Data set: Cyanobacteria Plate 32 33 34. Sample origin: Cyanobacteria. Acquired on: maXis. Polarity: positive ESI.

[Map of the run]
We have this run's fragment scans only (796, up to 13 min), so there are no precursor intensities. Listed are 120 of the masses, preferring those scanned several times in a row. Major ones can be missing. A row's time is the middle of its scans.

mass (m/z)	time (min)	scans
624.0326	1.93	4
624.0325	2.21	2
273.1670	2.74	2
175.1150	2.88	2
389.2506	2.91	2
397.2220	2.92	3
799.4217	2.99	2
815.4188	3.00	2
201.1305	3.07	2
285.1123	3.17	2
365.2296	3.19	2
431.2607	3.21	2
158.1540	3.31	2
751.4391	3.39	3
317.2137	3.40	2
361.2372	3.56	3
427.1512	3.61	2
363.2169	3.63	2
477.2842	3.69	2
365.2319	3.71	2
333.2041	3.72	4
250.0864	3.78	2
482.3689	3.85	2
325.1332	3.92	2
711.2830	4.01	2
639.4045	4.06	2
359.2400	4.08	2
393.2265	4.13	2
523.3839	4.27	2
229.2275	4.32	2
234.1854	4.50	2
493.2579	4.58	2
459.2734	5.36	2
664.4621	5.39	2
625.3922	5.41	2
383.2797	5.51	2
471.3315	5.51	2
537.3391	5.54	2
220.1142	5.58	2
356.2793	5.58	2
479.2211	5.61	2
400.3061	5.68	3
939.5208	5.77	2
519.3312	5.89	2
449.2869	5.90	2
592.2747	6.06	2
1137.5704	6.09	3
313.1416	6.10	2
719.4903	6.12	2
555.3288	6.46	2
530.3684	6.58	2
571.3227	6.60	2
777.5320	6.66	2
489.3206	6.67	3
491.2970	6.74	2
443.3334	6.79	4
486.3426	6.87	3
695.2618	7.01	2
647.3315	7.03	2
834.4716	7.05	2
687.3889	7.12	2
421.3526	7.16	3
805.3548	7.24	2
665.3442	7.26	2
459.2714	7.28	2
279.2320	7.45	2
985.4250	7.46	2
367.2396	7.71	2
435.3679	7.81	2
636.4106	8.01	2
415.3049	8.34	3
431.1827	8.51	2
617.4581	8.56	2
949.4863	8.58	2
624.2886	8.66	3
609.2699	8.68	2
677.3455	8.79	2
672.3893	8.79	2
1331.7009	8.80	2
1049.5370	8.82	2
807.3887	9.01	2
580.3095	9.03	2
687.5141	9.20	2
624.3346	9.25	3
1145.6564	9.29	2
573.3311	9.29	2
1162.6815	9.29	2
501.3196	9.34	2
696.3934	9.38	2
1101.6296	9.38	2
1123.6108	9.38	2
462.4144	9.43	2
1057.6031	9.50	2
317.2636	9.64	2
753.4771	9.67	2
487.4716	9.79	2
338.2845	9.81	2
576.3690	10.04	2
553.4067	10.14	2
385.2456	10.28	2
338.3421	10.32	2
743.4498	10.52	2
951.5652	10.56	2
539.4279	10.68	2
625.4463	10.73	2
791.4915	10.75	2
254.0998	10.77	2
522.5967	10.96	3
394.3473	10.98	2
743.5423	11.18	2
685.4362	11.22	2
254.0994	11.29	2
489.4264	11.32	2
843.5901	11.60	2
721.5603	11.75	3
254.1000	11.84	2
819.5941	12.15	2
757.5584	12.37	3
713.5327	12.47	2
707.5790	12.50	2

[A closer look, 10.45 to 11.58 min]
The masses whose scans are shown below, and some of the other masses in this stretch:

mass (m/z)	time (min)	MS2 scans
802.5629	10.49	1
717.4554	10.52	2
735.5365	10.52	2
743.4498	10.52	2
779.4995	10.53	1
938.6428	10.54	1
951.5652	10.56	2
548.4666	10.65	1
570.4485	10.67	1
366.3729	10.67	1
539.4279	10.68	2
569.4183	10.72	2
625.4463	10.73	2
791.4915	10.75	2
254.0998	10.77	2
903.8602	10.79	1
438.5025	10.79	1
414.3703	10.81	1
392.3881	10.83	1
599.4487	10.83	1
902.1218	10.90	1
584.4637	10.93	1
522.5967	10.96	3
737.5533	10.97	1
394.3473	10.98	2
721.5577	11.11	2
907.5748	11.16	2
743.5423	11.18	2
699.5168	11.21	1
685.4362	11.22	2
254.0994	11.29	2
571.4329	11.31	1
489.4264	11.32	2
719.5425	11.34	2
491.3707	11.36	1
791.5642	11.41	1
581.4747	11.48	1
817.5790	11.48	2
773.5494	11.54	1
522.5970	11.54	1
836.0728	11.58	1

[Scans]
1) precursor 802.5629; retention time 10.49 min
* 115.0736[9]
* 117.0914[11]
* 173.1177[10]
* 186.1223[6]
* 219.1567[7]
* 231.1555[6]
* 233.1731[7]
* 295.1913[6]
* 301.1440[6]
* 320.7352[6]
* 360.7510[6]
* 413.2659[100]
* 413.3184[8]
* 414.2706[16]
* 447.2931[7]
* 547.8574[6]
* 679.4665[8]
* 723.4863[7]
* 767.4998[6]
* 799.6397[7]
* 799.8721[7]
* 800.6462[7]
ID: Fragments with one fitting formula: 173.1177 C9H17O3+, 117.0914 C6H13O2+. No confident formula. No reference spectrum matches.

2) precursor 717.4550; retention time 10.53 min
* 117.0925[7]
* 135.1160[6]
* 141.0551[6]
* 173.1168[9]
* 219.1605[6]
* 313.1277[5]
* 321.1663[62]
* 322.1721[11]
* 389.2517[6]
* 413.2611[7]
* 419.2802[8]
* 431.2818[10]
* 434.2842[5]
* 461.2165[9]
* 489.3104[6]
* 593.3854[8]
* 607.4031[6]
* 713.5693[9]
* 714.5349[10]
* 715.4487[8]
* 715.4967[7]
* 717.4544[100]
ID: Fragments with one fitting formula: 141.0551 C7H9O3+, 135.1160 C10H15+. No confident formula. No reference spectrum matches.

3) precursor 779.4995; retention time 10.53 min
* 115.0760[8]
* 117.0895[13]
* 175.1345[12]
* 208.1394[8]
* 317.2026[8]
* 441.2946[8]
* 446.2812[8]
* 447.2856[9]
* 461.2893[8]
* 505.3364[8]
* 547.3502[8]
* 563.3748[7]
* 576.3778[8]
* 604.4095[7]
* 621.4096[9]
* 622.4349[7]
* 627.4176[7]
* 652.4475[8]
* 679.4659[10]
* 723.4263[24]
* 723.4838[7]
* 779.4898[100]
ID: Fragments with one fitting formula: 115.0760 C6H11O2+. No confident formula. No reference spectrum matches.

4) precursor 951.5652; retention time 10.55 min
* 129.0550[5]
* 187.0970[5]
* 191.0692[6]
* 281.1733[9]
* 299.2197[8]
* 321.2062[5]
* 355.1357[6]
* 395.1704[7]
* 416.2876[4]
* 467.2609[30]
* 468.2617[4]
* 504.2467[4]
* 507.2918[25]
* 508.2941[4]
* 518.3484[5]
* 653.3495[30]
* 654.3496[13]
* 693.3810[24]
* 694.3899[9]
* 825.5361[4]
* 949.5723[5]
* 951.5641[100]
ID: Tentative composition C49H84NaO16+.
Assigned peaks:
- 951.5641 precursor
- 654.3496 C30H54O15+•
- 416.2876 C24H41NaO4+•
- 395.1704 C20H27O8+
- 355.1357 C15H24NaO8+
- 321.2062 C19H29O4+
- 191.0692 C11H11O3+
- 187.0970 C9H15O4+
- 129.0550 C6H9O3+

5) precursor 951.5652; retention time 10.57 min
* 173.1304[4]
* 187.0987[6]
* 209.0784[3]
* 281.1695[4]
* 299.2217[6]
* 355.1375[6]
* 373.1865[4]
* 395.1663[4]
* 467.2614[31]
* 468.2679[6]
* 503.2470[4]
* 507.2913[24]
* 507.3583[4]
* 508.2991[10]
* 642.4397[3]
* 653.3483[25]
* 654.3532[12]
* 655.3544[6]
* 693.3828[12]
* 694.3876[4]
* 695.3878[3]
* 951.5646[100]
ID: Tentative composition C49H84NaO16+.
Assigned peaks:
- 951.5646 precursor
- 373.1865 C18H29O8+
- 299.2217 C17H31O4+
- 209.0784 C9H14NaO4+

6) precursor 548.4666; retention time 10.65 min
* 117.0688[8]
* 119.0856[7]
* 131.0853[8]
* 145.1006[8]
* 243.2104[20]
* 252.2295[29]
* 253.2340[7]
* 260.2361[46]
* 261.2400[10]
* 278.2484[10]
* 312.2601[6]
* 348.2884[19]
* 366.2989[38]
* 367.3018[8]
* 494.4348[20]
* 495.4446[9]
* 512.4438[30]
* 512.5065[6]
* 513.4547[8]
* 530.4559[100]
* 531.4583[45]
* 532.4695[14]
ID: A weak lead: Cer 34:4;O3, C34H61NO4, [M+H]+.
Assigned peaks:
- 530.4559 C34H60NO3+
- 512.4438 C34H58NO2+
- 494.4348 C34H56NO+
- 366.2989 C22H40NO3+
- 348.2884 C22H38NO2+
- 278.2484 C18H32NO+
- 260.2361 C18H30N+
- 243.2104 C18H27+
- 145.1006 C11H13+
- 131.0853 C10H11+
- 119.0856 C9H11+
- 117.0688 C9H9+

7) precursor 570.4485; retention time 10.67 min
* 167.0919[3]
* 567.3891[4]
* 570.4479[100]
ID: Appears at about the same time as scan 6, and together they fit one molecule, C34H61NO4, as [M+H]+ there and [M+Na]+ here. That would make the ion C34H61NNaO4+.

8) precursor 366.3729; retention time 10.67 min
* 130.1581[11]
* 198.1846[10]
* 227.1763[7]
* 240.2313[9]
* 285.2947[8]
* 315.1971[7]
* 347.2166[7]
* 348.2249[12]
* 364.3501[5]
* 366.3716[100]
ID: Composition C24H48NO+; not identified further. A better scan would help confirm this.

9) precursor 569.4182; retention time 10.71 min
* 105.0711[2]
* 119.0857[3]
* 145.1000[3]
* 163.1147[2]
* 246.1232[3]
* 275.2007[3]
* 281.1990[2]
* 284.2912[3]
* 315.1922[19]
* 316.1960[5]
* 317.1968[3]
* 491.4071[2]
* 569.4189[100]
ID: Tentative composition C34H58NaO5+. Another ion of the same compound would help confirm this.
Assigned peaks:
- 569.4189 precursor
- 315.1922 C18H28NaO3+
- 275.2007 C18H27O2+
- 145.1000 C11H13+
- 119.0857 C9H11+

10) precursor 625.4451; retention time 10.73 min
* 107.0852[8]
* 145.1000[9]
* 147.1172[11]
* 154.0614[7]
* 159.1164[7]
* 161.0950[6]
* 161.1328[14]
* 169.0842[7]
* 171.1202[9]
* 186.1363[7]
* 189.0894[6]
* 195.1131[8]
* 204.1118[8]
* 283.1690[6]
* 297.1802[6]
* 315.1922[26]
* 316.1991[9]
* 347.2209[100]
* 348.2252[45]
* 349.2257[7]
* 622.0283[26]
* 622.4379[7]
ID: Fragments with one fitting formula: 161.1328 C12H17+, 159.1164 C12H15+, 147.1172 C11H15+, 107.0852 C8H11+. No confident formula. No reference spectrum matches.

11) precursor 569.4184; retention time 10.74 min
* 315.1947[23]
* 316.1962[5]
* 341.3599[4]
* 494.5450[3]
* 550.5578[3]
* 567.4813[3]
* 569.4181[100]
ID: Tentative composition C34H58NaO5+. Another ion of the same compound would help confirm this.

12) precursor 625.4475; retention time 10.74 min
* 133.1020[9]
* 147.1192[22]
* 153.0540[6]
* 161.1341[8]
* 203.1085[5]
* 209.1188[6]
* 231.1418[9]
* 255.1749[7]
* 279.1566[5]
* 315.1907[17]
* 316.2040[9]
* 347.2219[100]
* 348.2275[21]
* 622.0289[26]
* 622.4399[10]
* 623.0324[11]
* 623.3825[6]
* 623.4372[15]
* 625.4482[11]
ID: Tentative composition C39H61O6+. Another ion of the same compound would help confirm this.

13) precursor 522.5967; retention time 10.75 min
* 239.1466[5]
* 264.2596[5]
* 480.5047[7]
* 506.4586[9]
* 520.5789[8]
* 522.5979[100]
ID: Tentative composition C36H76N+.

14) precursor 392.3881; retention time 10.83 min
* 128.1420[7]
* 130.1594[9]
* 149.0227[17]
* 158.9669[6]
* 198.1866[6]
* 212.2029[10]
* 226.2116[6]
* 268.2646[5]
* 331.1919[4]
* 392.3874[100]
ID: Tentative composition C26H50NO+. A better scan would help confirm this.

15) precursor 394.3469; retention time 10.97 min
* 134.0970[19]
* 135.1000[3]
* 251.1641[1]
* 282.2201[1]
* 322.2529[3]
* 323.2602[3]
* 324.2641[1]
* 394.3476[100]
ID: [M+H]+ of C28H43N, probably DODPA, CC(C)(C)CC(C)(C)c1ccc(Nc2ccc(C(C)(C)CC(C)(C)C)cc2)cc1. Likely class: Benzene and substituted derivatives.
Possible structures for C28H43N [M+H]+ (probability):
- DODPA, CC(C)(C)CC(C)(C)c1ccc(Nc2ccc(C(C)(C)CC(C)(C)C)cc2)cc1 (0.71)
- CCCCCC(C)(C)c1ccc(Nc2ccc(C(C)(C)CCCCC)cc2)cc1 (0.12)
- CCC(C)(C)C(C)(C)c1ccc(Nc2ccc(C(C)(C)C(C)(C)CC)cc2)cc1 (0.04)
- something else (0.13)
Assigned peaks:
- 394.3476 precursor
- 323.2602 C23H33N+•
- 322.2529 C23H32N+ (*C(C)(C)c1ccc(Nc2ccc(C(C)(C)CC(C)(C)C)cc2)cc1)
- 134.0970 C9H12N+

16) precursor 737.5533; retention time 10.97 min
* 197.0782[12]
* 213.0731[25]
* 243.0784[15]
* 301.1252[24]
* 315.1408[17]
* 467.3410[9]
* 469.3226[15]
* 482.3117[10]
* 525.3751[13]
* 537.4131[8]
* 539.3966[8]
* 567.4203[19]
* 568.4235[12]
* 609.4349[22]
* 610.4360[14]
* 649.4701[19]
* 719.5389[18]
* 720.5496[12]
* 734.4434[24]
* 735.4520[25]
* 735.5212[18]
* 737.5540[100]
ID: Precursor loses H2O to 719.5389. No confident formula. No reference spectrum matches.

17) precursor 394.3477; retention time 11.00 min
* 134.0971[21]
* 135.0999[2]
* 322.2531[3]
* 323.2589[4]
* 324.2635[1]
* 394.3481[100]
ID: [M+H]+ of C28H43N, probably DODPA, CC(C)(C)CC(C)(C)c1ccc(Nc2ccc(C(C)(C)CC(C)(C)C)cc2)cc1. Likely class: Benzene and substituted derivatives.
Possible structures for C28H43N [M+H]+ (probability):
- DODPA, CC(C)(C)CC(C)(C)c1ccc(Nc2ccc(C(C)(C)CC(C)(C)C)cc2)cc1 (0.71)
- CCCCCC(C)(C)c1ccc(Nc2ccc(C(C)(C)CCCCC)cc2)cc1 (0.12)
- CCC(C)(C)C(C)(C)c1ccc(Nc2ccc(C(C)(C)C(C)(C)CC)cc2)cc1 (0.04)
- something else (0.13)
Assigned peaks:
- 394.3481 precursor
- 323.2589 C23H33N+•
- 322.2531 C23H32N+ (*C(C)(C)c1ccc(Nc2ccc(C(C)(C)CC(C)(C)C)cc2)cc1)
- 134.0971 C9H12N+

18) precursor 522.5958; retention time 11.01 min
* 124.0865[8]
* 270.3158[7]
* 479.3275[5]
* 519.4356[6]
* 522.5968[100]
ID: Tentative composition C36H76N+.

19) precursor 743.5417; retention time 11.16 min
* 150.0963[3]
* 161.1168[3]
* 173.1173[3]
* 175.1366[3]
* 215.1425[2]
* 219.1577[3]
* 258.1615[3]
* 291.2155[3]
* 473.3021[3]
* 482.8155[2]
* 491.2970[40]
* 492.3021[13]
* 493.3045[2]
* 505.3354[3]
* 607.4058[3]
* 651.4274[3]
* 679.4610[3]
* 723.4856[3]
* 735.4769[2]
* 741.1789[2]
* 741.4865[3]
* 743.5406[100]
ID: Tentative composition C43H76NaO8+. Another ion of the same compound would help confirm this.
Assigned peaks:
- 743.5406 precursor
- 291.2155 C15H31O5+
- 219.1577 C11H23O4+
- 215.1425 C15H19O+
- 173.1173 C9H17O3+
- 161.1168 C8H17O3+

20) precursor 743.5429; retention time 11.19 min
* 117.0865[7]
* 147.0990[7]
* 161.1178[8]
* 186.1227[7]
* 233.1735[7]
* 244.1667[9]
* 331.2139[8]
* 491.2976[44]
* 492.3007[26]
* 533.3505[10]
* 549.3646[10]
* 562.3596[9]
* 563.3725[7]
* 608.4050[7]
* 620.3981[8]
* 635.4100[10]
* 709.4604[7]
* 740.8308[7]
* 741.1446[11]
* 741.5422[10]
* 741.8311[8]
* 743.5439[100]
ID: Tentative composition C43H76NaO8+. Another ion of the same compound would help confirm this.

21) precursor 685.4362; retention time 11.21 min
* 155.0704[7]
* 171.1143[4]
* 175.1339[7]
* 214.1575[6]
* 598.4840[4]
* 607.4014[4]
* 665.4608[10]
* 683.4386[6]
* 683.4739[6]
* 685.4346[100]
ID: Composition C42H63NaO4P+; not identified further. Another ion of the same compound would help confirm this.

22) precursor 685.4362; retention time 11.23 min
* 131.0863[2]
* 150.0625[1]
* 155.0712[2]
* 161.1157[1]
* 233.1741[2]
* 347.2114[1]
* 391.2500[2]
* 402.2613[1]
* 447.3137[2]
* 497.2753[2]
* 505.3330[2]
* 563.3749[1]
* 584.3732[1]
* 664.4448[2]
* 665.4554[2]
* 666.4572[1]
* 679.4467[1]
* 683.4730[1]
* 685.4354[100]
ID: Tentative composition C42H63NaO4P+. Another ion of the same compound would help confirm this.

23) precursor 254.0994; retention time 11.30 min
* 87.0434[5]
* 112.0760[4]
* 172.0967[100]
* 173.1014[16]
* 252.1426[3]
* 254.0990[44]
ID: [M+Na]+ of C10H17NO5; best candidate, uncertain: 2-[acetyl(2-acetyloxyethyl)amino]ethyl acetate, CC(=O)OCCN(CCOC(C)=O)C(C)=O. Likely class: Carboxylic acids and derivatives.
Possible structures for C10H17NO5 [M+Na]+ (probability):
- 2-[acetyl(2-acetyloxyethyl)amino]ethyl acetate, CC(=O)OCCN(CCOC(C)=O)C(C)=O (0.60)
- something else (0.40)
Assigned peaks:
- 254.0990 precursor
- 172.0967 C8H14NO3+
- 112.0760 C6H10NO+
- 87.0434 C4H7O2+

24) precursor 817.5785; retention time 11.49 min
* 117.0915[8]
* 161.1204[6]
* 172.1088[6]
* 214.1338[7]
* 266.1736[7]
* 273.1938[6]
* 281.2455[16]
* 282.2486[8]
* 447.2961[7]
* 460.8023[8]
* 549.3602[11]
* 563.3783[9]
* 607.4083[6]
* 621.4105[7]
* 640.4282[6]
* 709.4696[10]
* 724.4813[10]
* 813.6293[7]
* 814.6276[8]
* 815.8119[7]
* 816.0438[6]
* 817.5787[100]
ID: Tentative composition C48H81O10+. This spectrum alone may not be enough to confirm it.

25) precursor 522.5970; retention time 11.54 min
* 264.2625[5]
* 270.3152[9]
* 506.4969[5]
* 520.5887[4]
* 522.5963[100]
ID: Composition C36H76N+; not identified further.

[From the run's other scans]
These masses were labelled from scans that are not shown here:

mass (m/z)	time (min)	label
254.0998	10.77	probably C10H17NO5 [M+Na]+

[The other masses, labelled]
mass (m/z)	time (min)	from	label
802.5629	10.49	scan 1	unknown
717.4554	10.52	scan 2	unknown
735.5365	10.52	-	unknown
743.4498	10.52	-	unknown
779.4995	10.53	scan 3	unknown
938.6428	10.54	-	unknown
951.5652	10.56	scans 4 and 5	tentatively C49H84NaO16+
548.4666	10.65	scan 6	tentatively Cer 34:4;O3, C34H61NO4 [M+H]+
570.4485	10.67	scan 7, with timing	probably [M+Na]+ of the molecule that gives 548.4666 (tentatively Cer 34:4;O3)
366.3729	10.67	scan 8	probably C24H48NO+
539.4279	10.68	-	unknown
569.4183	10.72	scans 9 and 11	tentatively C34H58NaO5+
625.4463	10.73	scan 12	tentatively C39H61O6+
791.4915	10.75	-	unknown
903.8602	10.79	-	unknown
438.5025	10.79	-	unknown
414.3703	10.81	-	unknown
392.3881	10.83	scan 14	tentatively C26H50NO+
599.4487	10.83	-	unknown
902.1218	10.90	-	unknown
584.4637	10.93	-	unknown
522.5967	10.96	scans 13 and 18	tentatively C36H76N+
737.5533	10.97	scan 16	unknown
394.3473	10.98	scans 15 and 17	likely DODPA, C28H43N [M+H]+, usually a lab contaminant
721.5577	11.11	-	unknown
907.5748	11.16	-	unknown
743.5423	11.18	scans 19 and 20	tentatively C43H76NaO8+
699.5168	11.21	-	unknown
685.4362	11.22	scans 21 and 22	probably C42H63NaO4P+
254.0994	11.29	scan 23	tentatively 2-[acetyl(2-acetyloxyethyl)amino]ethyl acetate, C10H17NO5 [M+Na]+, usually a lab contaminant
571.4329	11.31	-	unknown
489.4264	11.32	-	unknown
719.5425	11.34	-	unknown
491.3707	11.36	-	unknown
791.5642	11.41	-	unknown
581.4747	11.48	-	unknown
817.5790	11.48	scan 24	tentatively C48H81O10+
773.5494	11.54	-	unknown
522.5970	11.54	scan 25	probably C36H76N+
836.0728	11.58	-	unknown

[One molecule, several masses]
- At 10.65 min, 2 masses probably come from one molecule, tentatively Cer 34:4;O3 (C34H61NO4): 548.4666 [M+H]+ and 570.4485 [M+Na]+.